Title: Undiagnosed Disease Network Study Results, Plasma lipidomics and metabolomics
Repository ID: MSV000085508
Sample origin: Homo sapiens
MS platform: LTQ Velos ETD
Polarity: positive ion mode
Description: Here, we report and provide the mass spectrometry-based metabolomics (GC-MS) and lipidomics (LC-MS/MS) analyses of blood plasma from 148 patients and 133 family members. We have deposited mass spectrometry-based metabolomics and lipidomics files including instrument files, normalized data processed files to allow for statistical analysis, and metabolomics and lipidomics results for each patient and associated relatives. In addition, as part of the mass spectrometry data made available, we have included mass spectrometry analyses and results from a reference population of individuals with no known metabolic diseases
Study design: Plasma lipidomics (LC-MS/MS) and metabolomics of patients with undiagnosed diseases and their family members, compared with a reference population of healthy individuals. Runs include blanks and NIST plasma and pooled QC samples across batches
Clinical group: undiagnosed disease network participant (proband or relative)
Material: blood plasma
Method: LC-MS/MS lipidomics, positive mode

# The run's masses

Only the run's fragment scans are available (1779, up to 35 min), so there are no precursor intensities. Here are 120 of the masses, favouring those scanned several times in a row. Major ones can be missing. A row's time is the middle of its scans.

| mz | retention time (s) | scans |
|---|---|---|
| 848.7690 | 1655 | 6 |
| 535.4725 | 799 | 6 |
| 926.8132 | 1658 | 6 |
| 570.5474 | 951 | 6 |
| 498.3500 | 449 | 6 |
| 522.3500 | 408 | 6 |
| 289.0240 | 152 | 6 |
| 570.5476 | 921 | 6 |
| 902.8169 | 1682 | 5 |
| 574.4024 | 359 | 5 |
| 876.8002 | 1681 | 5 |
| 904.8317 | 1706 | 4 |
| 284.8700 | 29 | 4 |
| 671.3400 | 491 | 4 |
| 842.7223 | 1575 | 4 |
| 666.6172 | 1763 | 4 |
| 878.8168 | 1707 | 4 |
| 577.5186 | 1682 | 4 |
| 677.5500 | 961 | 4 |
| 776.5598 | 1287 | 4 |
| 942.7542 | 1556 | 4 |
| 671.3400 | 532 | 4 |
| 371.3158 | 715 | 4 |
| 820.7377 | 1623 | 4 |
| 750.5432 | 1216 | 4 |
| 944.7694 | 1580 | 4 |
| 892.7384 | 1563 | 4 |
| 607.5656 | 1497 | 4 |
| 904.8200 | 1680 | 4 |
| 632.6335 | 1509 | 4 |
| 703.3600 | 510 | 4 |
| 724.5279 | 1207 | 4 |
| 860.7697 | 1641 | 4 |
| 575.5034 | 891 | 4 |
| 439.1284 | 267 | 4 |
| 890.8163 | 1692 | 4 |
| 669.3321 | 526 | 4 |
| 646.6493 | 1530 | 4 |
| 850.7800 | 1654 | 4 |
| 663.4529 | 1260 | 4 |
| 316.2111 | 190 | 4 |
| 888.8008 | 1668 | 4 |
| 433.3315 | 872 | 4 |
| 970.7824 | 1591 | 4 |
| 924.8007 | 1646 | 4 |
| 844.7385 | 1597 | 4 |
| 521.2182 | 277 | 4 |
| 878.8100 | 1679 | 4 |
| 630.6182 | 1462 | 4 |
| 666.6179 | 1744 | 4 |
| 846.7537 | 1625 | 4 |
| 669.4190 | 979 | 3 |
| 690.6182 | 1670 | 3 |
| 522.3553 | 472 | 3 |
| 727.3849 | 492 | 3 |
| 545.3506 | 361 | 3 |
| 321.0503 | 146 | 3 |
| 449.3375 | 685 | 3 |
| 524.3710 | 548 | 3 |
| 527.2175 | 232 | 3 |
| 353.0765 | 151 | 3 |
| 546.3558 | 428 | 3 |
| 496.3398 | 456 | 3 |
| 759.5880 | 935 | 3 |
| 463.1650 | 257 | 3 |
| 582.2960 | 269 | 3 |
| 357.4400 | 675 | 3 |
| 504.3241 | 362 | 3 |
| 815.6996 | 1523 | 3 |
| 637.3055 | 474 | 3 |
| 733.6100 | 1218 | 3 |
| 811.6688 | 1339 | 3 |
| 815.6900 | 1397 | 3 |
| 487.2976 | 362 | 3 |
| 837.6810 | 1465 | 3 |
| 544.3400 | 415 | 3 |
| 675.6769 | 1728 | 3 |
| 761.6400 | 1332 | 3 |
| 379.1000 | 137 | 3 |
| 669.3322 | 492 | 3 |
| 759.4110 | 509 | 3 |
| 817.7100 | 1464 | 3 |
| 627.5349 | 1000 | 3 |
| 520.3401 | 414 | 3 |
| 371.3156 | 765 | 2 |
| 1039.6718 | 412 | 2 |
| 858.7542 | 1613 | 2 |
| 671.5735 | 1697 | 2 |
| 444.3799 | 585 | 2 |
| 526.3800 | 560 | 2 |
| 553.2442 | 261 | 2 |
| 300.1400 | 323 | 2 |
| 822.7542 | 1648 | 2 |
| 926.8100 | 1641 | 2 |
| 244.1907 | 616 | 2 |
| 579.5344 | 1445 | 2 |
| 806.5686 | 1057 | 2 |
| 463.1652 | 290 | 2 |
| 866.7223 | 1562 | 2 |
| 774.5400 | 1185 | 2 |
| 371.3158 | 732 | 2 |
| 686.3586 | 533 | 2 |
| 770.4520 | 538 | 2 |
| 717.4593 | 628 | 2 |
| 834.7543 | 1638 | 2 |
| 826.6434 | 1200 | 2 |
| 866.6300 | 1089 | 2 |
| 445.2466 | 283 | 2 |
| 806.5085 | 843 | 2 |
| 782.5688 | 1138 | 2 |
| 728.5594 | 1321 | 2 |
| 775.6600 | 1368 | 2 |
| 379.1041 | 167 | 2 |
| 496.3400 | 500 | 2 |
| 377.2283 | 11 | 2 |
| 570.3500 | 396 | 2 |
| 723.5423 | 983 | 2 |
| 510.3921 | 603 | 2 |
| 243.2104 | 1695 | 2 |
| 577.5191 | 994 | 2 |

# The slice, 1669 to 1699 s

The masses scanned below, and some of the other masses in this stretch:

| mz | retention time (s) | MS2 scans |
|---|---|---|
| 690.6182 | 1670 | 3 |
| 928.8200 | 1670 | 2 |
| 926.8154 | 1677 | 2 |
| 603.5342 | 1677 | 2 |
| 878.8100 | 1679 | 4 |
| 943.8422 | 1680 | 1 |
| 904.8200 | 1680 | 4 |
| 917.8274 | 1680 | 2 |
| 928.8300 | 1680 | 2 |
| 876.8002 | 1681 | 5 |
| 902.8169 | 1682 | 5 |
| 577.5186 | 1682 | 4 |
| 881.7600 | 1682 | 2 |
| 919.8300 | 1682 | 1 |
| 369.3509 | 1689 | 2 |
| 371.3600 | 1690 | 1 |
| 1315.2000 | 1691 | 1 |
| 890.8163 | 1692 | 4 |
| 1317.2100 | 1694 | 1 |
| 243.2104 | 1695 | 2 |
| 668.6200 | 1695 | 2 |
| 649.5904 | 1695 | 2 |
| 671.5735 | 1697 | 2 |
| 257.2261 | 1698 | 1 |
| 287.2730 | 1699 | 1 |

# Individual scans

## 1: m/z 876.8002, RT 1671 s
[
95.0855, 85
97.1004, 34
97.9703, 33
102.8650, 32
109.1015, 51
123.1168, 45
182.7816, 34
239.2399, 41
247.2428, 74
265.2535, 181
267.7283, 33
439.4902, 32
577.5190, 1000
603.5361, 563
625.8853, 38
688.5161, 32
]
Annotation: [M+NH4]+ of TG 52:2, C55H102O6 (rule-based lipid annotation). Only the total of carbons and double bonds is known.

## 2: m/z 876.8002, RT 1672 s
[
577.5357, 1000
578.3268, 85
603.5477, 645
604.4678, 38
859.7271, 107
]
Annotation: Tentative composition C55H106NO6+.

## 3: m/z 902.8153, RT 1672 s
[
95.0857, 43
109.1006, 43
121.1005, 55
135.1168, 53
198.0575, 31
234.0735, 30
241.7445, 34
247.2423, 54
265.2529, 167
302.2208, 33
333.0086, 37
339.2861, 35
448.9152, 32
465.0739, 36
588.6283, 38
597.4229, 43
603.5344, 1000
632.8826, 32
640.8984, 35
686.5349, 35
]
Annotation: triacylglycerol; TG 54:3; C57H104O6; [M+NH4]+.

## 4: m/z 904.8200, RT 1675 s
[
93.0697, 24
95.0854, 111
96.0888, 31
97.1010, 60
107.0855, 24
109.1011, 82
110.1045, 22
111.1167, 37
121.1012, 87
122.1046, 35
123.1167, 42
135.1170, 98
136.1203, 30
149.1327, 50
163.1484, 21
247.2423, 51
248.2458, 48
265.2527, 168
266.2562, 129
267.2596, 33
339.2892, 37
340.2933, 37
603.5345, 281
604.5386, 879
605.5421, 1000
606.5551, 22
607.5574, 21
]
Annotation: Tentative composition C57H108NO6+. The selected precursor is its M+2 isotope peak.

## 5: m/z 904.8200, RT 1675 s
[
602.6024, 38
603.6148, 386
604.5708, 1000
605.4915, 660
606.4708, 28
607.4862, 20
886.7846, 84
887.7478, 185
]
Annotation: Tentative composition C57H108NO6+. The selected precursor is its M+2 isotope peak.

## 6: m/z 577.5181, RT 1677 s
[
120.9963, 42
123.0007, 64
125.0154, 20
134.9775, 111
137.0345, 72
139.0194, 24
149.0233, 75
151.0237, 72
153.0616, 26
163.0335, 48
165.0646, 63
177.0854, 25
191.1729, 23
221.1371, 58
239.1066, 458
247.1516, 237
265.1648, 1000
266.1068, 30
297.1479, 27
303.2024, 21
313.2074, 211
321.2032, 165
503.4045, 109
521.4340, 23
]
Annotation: Ion formula C37H69O4+; adduct and structure open. This scan alone may not settle the call. Some main peaks are unassigned, so the spectrum may be mixed.

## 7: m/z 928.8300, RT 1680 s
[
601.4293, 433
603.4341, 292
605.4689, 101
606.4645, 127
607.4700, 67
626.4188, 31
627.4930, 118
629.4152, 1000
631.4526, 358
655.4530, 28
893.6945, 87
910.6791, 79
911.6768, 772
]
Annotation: Ion formula C59H110NO6+; adduct and structure open. This scan alone may not settle the call. Some main peaks are unassigned, so the spectrum may be mixed.

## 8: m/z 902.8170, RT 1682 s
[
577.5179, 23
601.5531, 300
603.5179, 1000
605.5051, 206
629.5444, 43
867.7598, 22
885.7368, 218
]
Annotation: Tentative composition C57H108NO6+. This scan alone may not settle the call.

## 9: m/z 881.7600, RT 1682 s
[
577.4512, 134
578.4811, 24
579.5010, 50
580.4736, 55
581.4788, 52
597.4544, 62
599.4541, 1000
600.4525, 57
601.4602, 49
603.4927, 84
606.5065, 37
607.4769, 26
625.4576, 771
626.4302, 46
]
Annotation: Ion formula C55H102NaO6+; adduct and structure open. This scan alone may not settle the call. Some main peaks are unassigned, so the spectrum may be mixed.

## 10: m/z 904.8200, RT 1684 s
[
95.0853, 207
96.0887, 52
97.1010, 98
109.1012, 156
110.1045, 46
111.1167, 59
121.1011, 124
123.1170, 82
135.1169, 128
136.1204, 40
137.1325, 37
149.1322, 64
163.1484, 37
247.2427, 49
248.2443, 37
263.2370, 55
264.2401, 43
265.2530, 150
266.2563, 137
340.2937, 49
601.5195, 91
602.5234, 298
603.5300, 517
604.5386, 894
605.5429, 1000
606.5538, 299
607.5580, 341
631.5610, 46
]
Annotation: Tentative composition C57H108NO6+. The selected precursor is its M+2 isotope peak.

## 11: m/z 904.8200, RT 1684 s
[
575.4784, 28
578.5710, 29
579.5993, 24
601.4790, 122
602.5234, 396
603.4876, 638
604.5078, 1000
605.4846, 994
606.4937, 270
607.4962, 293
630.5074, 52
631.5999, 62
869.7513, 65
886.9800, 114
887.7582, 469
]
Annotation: Tentative composition C57H108NO6+. The selected precursor is its M+2 isotope peak.

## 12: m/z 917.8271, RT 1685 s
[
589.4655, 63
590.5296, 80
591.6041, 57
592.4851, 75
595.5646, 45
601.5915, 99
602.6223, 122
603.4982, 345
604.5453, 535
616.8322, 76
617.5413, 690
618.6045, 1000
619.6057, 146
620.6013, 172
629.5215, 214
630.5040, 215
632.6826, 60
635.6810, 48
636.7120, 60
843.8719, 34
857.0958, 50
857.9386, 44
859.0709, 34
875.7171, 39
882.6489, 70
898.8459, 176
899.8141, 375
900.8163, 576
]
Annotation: Tentative composition C57H109N2O6+. This scan alone may not settle the call.

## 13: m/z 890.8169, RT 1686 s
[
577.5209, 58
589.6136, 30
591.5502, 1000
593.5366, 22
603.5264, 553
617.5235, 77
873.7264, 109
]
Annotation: Tentative composition C56H108NO6+.

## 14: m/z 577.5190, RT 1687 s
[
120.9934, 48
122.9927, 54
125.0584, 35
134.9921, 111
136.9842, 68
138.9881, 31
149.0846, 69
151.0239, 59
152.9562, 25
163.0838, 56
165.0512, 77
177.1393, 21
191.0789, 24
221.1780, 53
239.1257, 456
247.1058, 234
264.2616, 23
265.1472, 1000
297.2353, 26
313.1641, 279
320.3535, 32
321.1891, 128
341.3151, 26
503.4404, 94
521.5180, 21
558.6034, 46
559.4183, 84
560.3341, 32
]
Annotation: Ion formula C37H69O4+; adduct and structure open. This scan alone may not settle the call. Some main peaks are unassigned, so the spectrum may be mixed.

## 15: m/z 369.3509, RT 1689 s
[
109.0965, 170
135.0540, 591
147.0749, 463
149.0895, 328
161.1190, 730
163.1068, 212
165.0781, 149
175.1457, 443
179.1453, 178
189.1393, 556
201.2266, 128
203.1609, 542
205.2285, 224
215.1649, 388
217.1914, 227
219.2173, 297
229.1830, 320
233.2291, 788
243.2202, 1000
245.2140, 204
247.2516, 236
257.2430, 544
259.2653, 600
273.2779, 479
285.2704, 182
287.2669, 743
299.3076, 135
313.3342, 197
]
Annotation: Tentative composition C27H45+. This scan alone may not settle the call. Some main peaks are unassigned, so the spectrum may be mixed.

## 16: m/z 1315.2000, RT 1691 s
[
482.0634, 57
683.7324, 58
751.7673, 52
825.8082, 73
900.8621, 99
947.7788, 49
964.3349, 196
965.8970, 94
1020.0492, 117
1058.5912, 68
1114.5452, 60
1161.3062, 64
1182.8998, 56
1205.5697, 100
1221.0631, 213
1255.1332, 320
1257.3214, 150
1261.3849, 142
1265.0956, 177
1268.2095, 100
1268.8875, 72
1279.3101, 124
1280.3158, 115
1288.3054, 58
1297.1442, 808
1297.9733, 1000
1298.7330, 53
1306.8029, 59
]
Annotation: Ion formula C90H156NO4+; adduct and structure open. This ion alone may not settle the call. Some main peaks are unassigned, so the spectrum may be mixed.

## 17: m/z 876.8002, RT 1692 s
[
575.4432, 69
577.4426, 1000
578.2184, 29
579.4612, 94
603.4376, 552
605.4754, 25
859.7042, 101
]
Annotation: Tentative composition C55H106NO6+. This scan alone may not settle the call. Some main peaks are unassigned, so the spectrum may be mixed.

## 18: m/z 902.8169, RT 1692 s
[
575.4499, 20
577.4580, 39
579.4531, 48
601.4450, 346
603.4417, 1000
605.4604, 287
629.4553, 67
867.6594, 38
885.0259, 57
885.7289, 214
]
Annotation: Tentative composition C57H108NO6+. Some main peaks are unassigned, so the spectrum may be mixed.

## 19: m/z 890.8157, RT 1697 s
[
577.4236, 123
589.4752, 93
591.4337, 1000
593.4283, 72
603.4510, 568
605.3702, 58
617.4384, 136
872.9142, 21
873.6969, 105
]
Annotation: Ion formula C56H108NO6+; adduct and structure open. This scan alone may not settle the call. Some main peaks are unassigned, so the spectrum may be mixed.

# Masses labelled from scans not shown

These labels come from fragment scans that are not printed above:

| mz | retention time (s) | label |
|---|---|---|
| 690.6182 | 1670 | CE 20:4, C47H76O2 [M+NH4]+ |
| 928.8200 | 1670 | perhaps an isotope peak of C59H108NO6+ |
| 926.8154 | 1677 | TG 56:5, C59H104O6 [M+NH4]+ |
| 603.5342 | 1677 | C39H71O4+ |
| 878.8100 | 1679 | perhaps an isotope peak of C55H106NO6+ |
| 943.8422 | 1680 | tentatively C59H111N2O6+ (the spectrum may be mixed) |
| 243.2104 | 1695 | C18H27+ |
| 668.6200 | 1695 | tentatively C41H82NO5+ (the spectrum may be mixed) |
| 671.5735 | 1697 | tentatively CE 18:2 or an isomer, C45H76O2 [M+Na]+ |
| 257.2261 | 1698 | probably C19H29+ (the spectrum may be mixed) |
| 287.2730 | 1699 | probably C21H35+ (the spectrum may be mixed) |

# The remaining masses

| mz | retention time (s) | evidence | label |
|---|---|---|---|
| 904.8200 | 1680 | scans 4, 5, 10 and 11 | perhaps an isotope peak of C57H108NO6+ |
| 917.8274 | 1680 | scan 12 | tentatively C57H109N2O6+ |
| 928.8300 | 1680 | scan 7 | probably C59H110NO6+ (the spectrum may be mixed) |
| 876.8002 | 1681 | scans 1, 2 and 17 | TG 52:2, C55H102O6 [M+NH4]+ |
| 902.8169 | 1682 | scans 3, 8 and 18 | TG 54:3, C57H104O6 [M+NH4]+ |
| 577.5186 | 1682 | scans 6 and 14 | probably C37H69O4+ (the spectrum may be mixed) |
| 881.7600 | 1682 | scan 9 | probably C55H102NaO6+ (the spectrum may be mixed) |
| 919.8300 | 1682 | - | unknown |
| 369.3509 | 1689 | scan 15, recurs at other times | tentatively C27H45+ (the spectrum may be mixed) (perhaps background, or a peak's tail) |
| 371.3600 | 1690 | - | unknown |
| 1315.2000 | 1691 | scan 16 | probably C90H156NO4+ (the spectrum may be mixed) |
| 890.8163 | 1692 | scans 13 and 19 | tentatively C56H108NO6+ |
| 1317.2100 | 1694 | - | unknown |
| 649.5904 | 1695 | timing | probably [M+H]+ of the molecule that gives 671.5735 (tentatively CE 18:2 or an isomer) |

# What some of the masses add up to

- At 1697 s, 2 masses probably come from one molecule, tentatively CE 18:2 or an isomer (C45H76O2): 671.5735 [M+Na]+ and 649.5904 [M+H]+.